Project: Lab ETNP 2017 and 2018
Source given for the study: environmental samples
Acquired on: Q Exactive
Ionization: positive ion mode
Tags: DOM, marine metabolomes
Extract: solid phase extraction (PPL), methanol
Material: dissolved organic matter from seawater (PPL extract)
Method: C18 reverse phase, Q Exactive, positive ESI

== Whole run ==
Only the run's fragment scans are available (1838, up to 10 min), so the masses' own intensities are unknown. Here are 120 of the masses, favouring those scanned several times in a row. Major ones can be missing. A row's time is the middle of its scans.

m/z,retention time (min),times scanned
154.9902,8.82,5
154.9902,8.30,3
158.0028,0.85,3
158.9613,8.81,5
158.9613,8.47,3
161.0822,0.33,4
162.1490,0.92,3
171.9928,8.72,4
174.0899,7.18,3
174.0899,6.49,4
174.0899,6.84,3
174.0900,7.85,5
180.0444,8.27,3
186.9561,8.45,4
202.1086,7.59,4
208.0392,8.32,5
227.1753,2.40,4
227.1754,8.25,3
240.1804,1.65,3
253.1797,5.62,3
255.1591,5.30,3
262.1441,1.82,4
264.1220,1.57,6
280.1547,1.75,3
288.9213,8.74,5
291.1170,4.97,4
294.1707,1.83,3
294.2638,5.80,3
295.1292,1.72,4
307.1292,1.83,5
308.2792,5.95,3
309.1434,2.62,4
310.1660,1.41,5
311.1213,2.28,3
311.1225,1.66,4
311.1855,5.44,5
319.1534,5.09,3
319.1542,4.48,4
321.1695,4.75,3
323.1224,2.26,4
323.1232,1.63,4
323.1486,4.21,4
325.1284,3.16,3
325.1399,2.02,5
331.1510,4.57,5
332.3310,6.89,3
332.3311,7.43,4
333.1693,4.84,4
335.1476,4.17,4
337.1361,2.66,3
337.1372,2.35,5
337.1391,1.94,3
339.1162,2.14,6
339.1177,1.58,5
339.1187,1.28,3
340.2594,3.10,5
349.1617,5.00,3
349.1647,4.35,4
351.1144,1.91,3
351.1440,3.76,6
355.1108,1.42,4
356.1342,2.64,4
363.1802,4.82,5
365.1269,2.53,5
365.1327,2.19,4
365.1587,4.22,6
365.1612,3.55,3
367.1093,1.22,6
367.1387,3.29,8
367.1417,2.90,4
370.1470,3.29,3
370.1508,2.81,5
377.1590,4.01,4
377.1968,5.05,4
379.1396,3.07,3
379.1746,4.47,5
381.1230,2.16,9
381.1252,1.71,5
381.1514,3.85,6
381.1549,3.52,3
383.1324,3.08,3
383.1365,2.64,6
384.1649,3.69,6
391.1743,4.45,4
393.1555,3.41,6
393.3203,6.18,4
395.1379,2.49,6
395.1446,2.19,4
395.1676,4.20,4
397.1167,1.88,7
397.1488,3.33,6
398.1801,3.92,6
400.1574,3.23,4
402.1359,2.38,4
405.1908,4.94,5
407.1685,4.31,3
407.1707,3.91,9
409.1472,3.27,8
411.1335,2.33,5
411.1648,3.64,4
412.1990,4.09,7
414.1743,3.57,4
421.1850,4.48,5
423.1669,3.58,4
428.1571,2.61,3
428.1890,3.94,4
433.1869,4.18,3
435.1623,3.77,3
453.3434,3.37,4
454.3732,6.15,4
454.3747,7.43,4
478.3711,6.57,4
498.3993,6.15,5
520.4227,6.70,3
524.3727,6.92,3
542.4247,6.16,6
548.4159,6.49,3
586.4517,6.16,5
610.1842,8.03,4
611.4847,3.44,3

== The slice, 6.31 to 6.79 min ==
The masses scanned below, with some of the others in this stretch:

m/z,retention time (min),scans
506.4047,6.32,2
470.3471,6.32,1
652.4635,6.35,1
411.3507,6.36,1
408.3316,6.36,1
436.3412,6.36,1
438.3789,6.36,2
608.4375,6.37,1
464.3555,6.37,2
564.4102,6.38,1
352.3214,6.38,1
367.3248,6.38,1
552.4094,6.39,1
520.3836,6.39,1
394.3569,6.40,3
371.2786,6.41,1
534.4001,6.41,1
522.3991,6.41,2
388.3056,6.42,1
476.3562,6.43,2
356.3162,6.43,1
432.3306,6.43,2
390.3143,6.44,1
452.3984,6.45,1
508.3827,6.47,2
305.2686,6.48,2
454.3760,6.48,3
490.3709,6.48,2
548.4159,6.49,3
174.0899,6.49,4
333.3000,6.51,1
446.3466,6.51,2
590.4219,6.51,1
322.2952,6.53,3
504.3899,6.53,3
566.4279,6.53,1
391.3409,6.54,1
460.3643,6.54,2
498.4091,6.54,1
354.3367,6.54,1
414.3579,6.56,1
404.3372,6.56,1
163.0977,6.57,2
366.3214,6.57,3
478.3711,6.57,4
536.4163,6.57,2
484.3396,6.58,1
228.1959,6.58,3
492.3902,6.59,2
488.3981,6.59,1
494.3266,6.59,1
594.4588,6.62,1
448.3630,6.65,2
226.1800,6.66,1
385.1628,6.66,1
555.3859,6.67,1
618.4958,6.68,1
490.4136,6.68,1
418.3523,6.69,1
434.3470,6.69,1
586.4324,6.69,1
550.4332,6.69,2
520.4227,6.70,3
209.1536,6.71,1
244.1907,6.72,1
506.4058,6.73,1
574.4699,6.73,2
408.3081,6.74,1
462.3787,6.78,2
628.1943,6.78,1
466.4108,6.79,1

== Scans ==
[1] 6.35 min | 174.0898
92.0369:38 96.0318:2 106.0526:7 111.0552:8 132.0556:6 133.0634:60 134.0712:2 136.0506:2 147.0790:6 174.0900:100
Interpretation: Neutral losses: HCN to 147.0790. Small ions: 132.0556 C7H6N3+.

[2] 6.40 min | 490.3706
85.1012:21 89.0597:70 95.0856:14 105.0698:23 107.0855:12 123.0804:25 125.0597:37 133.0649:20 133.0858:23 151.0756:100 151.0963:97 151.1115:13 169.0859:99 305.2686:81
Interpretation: Small ions: 151.1115 C10H15O+, 151.0756 C9H11O2+, 133.0858 C6H13O3+, 125.0597 C7H9O2+, 123.0804 C8H11O+, 107.0855 C8H11+, 105.0698 C8H9+, 95.0856 C7H11+, 89.0597 C4H9O2+, 85.1012 C6H13+. Often a marker: 133.0858 (polyethylene glycol unit), 89.0597 (polyethylene glycol unit); isomers are possible.

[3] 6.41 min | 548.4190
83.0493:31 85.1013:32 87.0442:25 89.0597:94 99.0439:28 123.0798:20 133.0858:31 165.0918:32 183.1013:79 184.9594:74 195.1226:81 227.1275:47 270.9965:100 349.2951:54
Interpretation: Tentative composition C29H58NO8+. Confidence 0.56.
Peaks: 83.0493 C5H7O+; 85.1013 C6H13+; 87.0442 C4H7O2+; 99.0439 C5H7O2+; 123.0798 C8H11O+; 165.0918 C10H13O2+; 183.1013 C10H15O3+; 195.1226 C8H19O5+; 227.1275 C12H19O4+; 349.2951 C19H41O5+

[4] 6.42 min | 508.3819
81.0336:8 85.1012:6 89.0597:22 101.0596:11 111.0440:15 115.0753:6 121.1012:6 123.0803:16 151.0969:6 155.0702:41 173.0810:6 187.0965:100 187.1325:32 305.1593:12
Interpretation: Small ions: 173.0810 C8H13O4+, 155.0702 C8H11O3+, 123.0803 C8H11O+, 121.1012 C9H13+, 115.0753 C6H11O2+, 111.0440 C6H7O2+, 101.0596 C5H9O2+, 89.0597 C4H9O2+, 85.1012 C6H13+, 81.0336 C5H5O+. Often a marker: 89.0597 (polyethylene glycol unit); isomers are possible.

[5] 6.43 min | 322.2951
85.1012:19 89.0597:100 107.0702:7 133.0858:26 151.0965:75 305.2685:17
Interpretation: [M+NH4]+ of C17H36O4; a weak lead is 2-[2-(2-undecoxyethoxy)ethoxy]ethanol, CCCCCCCCCCCOCCOCCOCCO or something close to it. Confidence 0.69. Likely class: Organooxygen compounds.
Peaks: 85.1012 C6H13+; 107.0702 C4H11O3+; 151.0965 C6H15O4+; 305.2685 C17H37O4+ (loss of NH3)

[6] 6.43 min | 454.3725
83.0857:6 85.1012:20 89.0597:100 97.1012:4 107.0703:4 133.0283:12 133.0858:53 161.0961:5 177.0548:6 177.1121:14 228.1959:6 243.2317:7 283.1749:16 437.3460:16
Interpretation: [M+NH4]+ of C23H48O7; a weak lead is CCCCCCCCCCCOCCOCCOCCOCCOCCOCCO or something close to it. Confidence 0.65. Likely class: Organooxygen compounds.
Peaks: 83.0857 C6H11+; 85.1012 C6H13+; 89.0597 C4H9O2+; 133.0858 C6H13O3+; 161.0961 C11H13O+; 177.1121 C8H17O4+; 228.1959 C13H26NO2+; 243.2317 C15H31O2+; 283.1749 C12H27O7+; 437.3460 C23H49O7+ (loss of NH3)

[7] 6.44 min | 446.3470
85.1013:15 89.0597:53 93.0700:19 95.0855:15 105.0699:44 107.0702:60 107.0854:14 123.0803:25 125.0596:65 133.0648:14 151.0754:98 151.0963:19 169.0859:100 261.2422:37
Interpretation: Tentative composition C24H48NO6+. Confidence 0.69.
Ranked candidates for C24H44O6 [M+NH4]+: Stearolac, CCCCCCCCCCCCCCCCCC(=O)OC(C)C(=O)OC(C)C(=O)O, p=0.23; Sorbitan monooleate, CCCCCCCCC=CCCCCCCCC(=O)OCC(O)C1OCC(O)C1O, p=0.08; none of these, p=0.69
Peaks: 85.1013 C6H13+; 93.0700 C7H9+; 95.0855 C7H11+; 105.0699 C8H9+; 107.0702 C4H11O3+; 107.0854 C8H11+; 123.0803 C8H11O+; 125.0596 C7H9O2+; 133.0648 C9H9O+; 151.0754 C9H11O2+; 151.0963 C6H15O4+; 169.0859 C9H13O3+; 261.2422 C15H33O3+

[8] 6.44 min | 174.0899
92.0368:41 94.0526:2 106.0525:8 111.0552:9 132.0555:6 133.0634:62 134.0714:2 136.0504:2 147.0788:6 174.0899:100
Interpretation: Neutral losses: HCN to 147.0788. Small ions: 132.0555 C7H6N3+.

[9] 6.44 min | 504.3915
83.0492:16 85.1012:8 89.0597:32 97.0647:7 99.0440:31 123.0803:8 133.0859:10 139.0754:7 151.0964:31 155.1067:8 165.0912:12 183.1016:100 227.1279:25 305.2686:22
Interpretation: Tentative composition C27H54NO7+. This ion alone may not settle the call. Confidence 0.63.
Peaks: 83.0492 C5H7O+; 85.1012 C6H13+; 97.0647 C6H9O+; 99.0440 C5H7O2+; 123.0803 C8H11O+; 139.0754 C8H11O2+; 151.0964 C6H15O4+; 155.1067 C9H15O2+; 165.0912 C10H13O2+; 183.1016 C10H15O3+; 227.1279 C12H19O4+; 305.2686 C17H37O4+

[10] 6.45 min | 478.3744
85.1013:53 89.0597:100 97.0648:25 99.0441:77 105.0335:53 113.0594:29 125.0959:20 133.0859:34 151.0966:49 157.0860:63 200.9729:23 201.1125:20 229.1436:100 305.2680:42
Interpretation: Ranked ion formulas (unconfirmed): C25H52NO7+, score 0.69. Under C25H52NO7+: assigned product ions: 305.2680 C17H37O4+, 229.1436 C12H21O4+, 201.1125 C10H17O4+, 157.0860 C8H13O3+, 151.0966 C6H15O4+, 125.0959 C8H13O+, 113.0594 C6H9O2+, 105.0335 C7H5O+, 99.0441 C5H7O2+, 97.0648 C6H9O+, 85.1013 C6H13+.

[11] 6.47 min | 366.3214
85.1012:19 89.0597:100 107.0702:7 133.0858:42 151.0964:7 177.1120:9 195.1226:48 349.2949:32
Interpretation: Likely formula C19H40O5 ([M+NH4]+, ion C19H44NO5+). Confidence 0.99. Likely class: Organooxygen compounds.
Ranked candidates for C19H40O5 [M+NH4]+: 2-[2-[2-(2-undecoxyethoxy)ethoxy]ethoxy]ethanol, CCCCCCCCCCCOCCOCCOCCOCCO, p=0.49; none of these, p=0.51
Peaks: 85.1012 C6H13+; 107.0702 C4H11O3+; 151.0964 C6H15O4+; 195.1226 C8H19O5+; 349.2949 C19H41O5+ (loss of NH3)

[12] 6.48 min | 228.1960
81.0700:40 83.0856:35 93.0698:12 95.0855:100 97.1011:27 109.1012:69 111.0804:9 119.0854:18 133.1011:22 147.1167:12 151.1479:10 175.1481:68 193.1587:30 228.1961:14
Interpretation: Ion formula C13H26NO2+; adduct and structure open. Confidence 1.00. Likely class: Fatty Acyls.
Peaks: 81.0700 C6H9+; 83.0856 C6H11+; 93.0698 C7H9+; 95.0855 C7H11+; 97.1011 C7H13+; 109.1012 C8H13+; 111.0804 C7H11O+; 119.0854 C9H11+; 133.1011 C10H13+; 147.1167 C11H15+; 151.1479 C11H19+ (loss of C2H7NO2); 175.1481 C13H19+ (loss of 2 H2O + NH3); 193.1587 C13H21O+ (loss of H2O + NH3); 228.1961 C13H26NO2+ (precursor)

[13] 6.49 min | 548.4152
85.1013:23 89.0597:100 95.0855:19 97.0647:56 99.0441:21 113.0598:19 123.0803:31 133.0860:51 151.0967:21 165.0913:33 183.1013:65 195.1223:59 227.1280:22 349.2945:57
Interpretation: Tentative composition C29H58NO8+. Confidence 0.56.
Peaks: 85.1013 C6H13+; 95.0855 C7H11+; 97.0647 C6H9O+; 99.0441 C5H7O2+; 113.0598 C6H9O2+; 123.0803 C8H11O+; 151.0967 C6H15O4+; 165.0913 C10H13O2+; 183.1013 C10H15O3+; 195.1223 C8H19O5+; 227.1280 C12H19O4+; 349.2945 C19H41O5+

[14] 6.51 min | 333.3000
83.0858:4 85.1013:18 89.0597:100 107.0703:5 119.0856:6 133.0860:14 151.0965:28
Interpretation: [M+H]+ of C19H40O4; a weak lead is 2-[2-(2-tridecoxyethoxy)ethoxy]ethanol, CCCCCCCCCCCCCOCCOCCOCCO or something close to it. Confidence 0.61.
Peaks: 85.1013 C6H13+; 107.0703 C4H11O3+; 119.0856 C9H11+; 151.0965 C6H15O4+

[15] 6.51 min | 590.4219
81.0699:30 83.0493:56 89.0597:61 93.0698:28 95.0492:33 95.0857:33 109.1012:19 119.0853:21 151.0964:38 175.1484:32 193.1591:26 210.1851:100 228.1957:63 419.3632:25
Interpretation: Small ions: 119.0853 C9H11+, 109.1012 C8H13+, 95.0857 C7H11+, 95.0492 C6H7O+, 93.0698 C7H9+, 89.0597 C4H9O2+, 83.0493 C5H7O+, 81.0699 C6H9+. Often a marker: 89.0597 (polyethylene glycol unit); isomers are possible.

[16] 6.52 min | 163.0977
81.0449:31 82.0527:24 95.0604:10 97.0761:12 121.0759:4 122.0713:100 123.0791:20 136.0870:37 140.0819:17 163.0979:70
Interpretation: Ion formula C8H11N4+; adduct and structure open. Confidence 1.00.
Peaks: 81.0449 C4H5N2+ (loss of C4H6N2); 95.0604 C5H7N2+ (loss of C3H4N2); 97.0761 C5H9N2+ (loss of C3H2N2); 122.0713 C6H8N3+ (loss of C2H3N); 123.0791 C6H9N3+•; 136.0870 C7H10N3+ (loss of HCN); 163.0979 C8H11N4+ (precursor)

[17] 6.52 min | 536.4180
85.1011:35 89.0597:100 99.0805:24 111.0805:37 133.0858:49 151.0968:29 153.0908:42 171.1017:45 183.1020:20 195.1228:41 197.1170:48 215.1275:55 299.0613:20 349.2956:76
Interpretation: Small ions: 171.1017 C9H15O3+, 133.0858 C6H13O3+, 111.0805 C7H11O+, 99.0805 C6H11O+, 89.0597 C4H9O2+, 85.1011 C6H13+. Often a marker: 133.0858 (polyethylene glycol unit), 89.0597 (polyethylene glycol unit); isomers are possible.

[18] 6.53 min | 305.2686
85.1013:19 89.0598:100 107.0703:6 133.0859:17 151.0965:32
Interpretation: Ion formula C17H37O4+; adduct and structure open. Confidence 1.00. Likely class: Organooxygen compounds.
Peaks: 85.1013 C6H13+; 107.0703 C4H11O3+; 151.0965 C6H15O4+

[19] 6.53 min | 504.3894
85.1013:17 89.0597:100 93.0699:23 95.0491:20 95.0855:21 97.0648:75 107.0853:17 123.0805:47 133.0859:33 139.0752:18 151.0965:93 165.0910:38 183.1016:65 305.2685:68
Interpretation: Tentative composition C27H54NO7+. This ion alone may not settle the call. Confidence 0.88.
Peaks: 85.1013 C6H13+; 93.0699 C7H9+; 95.0491 C6H7O+; 95.0855 C7H11+; 97.0648 C6H9O+; 107.0853 C8H11+; 123.0805 C8H11O+; 139.0752 C8H11O2+; 151.0965 C6H15O4+; 165.0910 C10H13O2+; 183.1016 C10H15O3+; 305.2685 C17H37O4+

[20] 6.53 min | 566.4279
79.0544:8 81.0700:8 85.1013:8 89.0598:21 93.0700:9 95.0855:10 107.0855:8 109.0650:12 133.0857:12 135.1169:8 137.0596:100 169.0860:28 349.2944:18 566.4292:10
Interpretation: Small ions: 135.1169 C10H15+, 133.0857 C6H13O3+, 109.0650 C7H9O+, 107.0855 C8H11+, 95.0855 C7H11+, 93.0700 C7H9+, 89.0598 C4H9O2+, 85.1013 C6H13+, 81.0700 C6H9+, 79.0544 C6H7+. Often a marker: 89.0598 (polyethylene glycol unit); isomers are possible.

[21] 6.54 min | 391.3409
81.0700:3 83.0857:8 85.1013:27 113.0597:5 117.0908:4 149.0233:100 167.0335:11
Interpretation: Likely formula C22H46O5 ([M+H]+, ion C22H47O5+).

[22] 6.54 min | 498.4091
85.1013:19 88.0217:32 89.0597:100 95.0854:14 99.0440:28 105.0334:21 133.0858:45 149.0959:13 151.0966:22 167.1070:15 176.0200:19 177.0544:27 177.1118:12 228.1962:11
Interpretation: Small ions: 167.1070 C10H15O2+, 151.0966 C6H15O4+, 149.0959 C10H13O+, 133.0858 C6H13O3+, 99.0440 C5H7O2+, 95.0854 C7H11+, 89.0597 C4H9O2+, 85.1013 C6H13+. Often a marker: 133.0858 (polyethylene glycol unit), 89.0597 (polyethylene glycol unit); isomers are possible.

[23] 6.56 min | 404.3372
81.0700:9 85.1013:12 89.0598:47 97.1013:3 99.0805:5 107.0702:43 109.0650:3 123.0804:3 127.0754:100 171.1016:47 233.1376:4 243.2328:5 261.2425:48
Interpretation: Ranked ion formulas (unconfirmed): C22H46NO5+, score 0.88. Top candidate: [M+NH4]+ of C22H42O5. Under C22H46NO5+: peaks explained: 261.2425 C15H33O3+, 243.2328 C15H31O2+, 233.1376 C11H21O5+, 171.1016 C9H15O3+, 127.0754 C7H11O2+, 107.0702 C4H11O3+, 99.0805 C6H11O+, 85.1013 C6H13+, 81.0700 C6H9+.

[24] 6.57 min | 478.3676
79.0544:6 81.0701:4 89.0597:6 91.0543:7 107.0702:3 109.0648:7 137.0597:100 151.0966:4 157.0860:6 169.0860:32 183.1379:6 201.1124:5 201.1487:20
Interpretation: Small ions: 157.0860 C8H13O3+, 109.0648 C7H9O+, 91.0543 C7H7+, 89.0597 C4H9O2+, 79.0544 C6H7+.

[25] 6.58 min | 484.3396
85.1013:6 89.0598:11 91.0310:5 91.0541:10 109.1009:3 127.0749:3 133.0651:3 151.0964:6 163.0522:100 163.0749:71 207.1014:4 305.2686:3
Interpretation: Ranked ion formulas (unconfirmed): C23H51NO7P+, score 0.73. Top candidate: [M+H]+ of C23H50NO7P. Under C23H51NO7P+: assigned ions: 207.1014 C12H15O3+, 163.0749 C10H11O2+, 163.0522 C6H12O3P+, 151.0964 C6H15O4+, 91.0541 C7H7+, 89.0598 C4H9O2+, 85.1013 C6H13+.

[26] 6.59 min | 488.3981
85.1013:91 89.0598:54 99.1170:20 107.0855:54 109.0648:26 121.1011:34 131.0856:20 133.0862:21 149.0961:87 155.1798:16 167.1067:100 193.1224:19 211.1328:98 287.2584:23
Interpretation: Small ions: 155.1798 C11H23+, 149.0961 C10H13O+, 133.0862 C6H13O3+, 131.0856 C10H11+, 121.1011 C9H13+, 109.0648 C7H9O+, 107.0855 C8H11+, 99.1170 C7H15+, 89.0598 C4H9O2+, 85.1013 C6H13+. Often a marker: 133.0862 (polyethylene glycol unit), 89.0598 (polyethylene glycol unit); isomers are possible.

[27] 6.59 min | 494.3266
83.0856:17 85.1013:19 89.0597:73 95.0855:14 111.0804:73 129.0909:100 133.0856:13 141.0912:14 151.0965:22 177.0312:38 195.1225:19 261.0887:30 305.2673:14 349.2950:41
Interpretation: Small ions: 151.0965 C6H15O4+, 141.0912 C8H13O2+, 129.0909 C7H13O2+, 111.0804 C7H11O+, 95.0855 C7H11+, 89.0597 C4H9O2+, 85.1013 C6H13+, 83.0856 C6H11+. Often a marker: 89.0597 (polyethylene glycol unit); isomers are possible.

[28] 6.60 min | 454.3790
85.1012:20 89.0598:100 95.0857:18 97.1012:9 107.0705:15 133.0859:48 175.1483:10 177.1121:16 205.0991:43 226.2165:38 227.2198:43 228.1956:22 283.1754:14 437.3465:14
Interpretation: Small ions: 133.0859 C6H13O3+, 107.0705 C4H11O3+, 97.1012 C7H13+, 95.0857 C7H11+, 89.0598 C4H9O2+, 85.1012 C6H13+. Often a marker: 133.0859 (polyethylene glycol unit), 89.0598 (polyethylene glycol unit); isomers are possible.

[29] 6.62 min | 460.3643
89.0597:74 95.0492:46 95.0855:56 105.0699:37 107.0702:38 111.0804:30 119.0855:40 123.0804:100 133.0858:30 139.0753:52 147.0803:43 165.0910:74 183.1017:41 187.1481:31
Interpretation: Tentative composition C25H50NO6+. Confidence 0.72.
Peaks: 95.0492 C6H7O+; 95.0855 C7H11+; 105.0699 C8H9+; 107.0702 C4H11O3+; 111.0804 C7H11O+; 119.0855 C9H11+; 123.0804 C8H11O+; 139.0753 C8H11O2+; 147.0803 C10H11O+; 165.0910 C10H13O2+; 183.1017 C10H15O3+; 187.1481 C14H19+

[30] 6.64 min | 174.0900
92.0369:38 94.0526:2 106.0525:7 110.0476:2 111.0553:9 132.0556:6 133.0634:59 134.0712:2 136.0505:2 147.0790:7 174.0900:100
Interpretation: Neutral losses: HCN to 147.0790. Small ions: 132.0556 C7H6N3+.

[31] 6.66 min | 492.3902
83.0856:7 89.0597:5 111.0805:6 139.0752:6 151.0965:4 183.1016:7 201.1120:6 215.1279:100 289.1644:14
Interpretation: Ranked ion formulas (unconfirmed): C26H54NO7+, score 0.55. Top candidate: [M+NH4]+ of C26H50O7. Under C26H54NO7+: assigned ions: 215.1279 C11H19O4+, 201.1120 C10H17O4+, 183.1016 C10H15O3+, 139.0752 C8H11O2+, 111.0805 C7H11O+, 83.0856 C6H11+.

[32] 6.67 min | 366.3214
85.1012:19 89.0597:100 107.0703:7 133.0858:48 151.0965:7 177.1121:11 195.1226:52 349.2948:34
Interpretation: Likely formula C19H40O5 ([M+NH4]+, ion C19H44NO5+). Confidence 0.99. Likely class: Organooxygen compounds.
Ranked candidates for C19H40O5 [M+NH4]+: 2-[2-[2-(2-undecoxyethoxy)ethoxy]ethoxy]ethanol, CCCCCCCCCCCOCCOCCOCCOCCO, p=0.49; none of these, p=0.51
Peaks: 85.1012 C6H13+; 107.0703 C4H11O3+; 151.0965 C6H15O4+; 195.1226 C8H19O5+; 349.2948 C19H41O5+ (loss of NH3)

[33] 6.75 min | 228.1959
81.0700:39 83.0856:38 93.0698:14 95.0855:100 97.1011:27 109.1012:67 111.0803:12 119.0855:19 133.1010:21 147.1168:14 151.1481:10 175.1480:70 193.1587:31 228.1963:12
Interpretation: Ion formula C13H26NO2+; adduct and structure open. Confidence 1.00. Likely class: Fatty Acyls.
Peaks: 81.0700 C6H9+; 83.0856 C6H11+; 93.0698 C7H9+; 95.0855 C7H11+; 97.1011 C7H13+; 109.1012 C8H13+; 111.0803 C7H11O+; 119.0855 C9H11+; 133.1010 C10H13+; 147.1168 C11H15+; 151.1481 C11H19+ (loss of C2H7NO2); 175.1480 C13H19+ (loss of 2 H2O + NH3); 193.1587 C13H21O+ (loss of H2O + NH3); 228.1963 C13H26NO2+ (precursor)

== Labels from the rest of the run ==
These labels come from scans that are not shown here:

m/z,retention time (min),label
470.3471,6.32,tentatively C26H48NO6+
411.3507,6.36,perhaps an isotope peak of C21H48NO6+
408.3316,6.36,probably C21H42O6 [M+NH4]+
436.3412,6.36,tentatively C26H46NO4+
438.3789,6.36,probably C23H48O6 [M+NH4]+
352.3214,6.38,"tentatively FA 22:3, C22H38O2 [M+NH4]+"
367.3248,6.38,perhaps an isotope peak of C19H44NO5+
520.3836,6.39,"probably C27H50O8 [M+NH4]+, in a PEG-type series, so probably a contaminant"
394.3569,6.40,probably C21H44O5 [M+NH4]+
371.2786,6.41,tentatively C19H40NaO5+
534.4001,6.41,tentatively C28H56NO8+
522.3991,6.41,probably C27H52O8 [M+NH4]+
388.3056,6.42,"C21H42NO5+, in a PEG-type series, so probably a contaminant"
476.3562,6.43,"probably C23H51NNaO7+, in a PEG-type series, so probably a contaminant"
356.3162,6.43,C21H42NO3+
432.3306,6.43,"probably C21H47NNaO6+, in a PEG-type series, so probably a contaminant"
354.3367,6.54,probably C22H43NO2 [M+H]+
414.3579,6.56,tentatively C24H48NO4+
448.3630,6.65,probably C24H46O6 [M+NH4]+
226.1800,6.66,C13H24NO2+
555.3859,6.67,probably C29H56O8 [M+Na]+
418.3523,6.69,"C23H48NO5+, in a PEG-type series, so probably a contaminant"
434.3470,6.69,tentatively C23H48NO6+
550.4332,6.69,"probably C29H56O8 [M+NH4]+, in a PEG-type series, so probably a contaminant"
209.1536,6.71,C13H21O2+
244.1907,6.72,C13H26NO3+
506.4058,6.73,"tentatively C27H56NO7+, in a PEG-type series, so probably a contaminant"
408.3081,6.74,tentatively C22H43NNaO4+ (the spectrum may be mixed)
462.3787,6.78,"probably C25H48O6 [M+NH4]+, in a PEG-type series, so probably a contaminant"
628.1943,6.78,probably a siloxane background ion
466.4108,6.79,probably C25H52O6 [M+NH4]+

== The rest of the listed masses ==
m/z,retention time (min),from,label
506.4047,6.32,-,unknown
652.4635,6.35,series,"probably a PEG-type polymer or detergent, in a series 44.026 Da apart in neutral mass"
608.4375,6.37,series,"probably a PEG-type polymer or detergent, in a series 44.026 Da apart in neutral mass"
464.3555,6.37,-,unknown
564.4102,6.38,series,"probably a PEG-type polymer or detergent, in a series 44.026 Da apart in neutral mass"
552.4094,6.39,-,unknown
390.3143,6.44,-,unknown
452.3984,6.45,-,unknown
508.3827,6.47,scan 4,unknown
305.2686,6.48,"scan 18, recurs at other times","C17H37O4+ (perhaps background, or a peak's tail)"
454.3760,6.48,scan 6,"tentatively CCCCCCCCCCCOCCOCCOCCOCCOCCOCCO or an isomer, C23H48O7 [M+NH4]+, usually a lab contaminant"
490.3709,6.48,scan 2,unknown
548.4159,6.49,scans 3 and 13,tentatively C29H58NO8+
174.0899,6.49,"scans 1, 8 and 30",unknown
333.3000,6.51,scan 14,"tentatively 2-[2-(2-tridecoxyethoxy)ethoxy]ethanol or an isomer, C19H40O4 [M+H]+, usually a lab contaminant"
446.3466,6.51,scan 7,tentatively C24H48NO6+
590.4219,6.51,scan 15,unknown
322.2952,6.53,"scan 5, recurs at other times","tentatively 2-[2-(2-undecoxyethoxy)ethoxy]ethanol or an isomer, C17H36O4 [M+NH4]+, usually a lab contaminant (perhaps background, or a peak's tail)"
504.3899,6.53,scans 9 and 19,tentatively C27H54NO7+
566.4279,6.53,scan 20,unknown
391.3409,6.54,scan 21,probably C22H46O5 [M+H]+
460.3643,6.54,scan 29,tentatively C25H50NO6+
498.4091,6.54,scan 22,unknown
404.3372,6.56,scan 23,unknown
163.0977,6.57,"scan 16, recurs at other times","C8H11N4+ (perhaps background, or a peak's tail)"
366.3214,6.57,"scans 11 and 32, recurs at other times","probably C19H40O5 [M+NH4]+ (perhaps background, or a peak's tail)"
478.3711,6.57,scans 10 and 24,unknown
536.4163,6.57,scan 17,unknown
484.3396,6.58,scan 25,unknown
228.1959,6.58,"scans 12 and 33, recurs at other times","C13H26NO2+ (perhaps background, or a peak's tail)"
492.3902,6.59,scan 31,unknown
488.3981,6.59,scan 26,unknown
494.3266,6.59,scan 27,unknown
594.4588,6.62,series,"probably a PEG-type polymer or detergent, in a series 44.026 Da apart in neutral mass"
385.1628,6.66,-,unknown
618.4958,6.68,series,"probably a PEG-type polymer or detergent, in a series 44.026 Da apart in neutral mass"
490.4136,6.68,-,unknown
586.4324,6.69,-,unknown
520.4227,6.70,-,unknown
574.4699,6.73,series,"probably a PEG-type polymer or detergent, in a series 44.026 Da apart in neutral mass"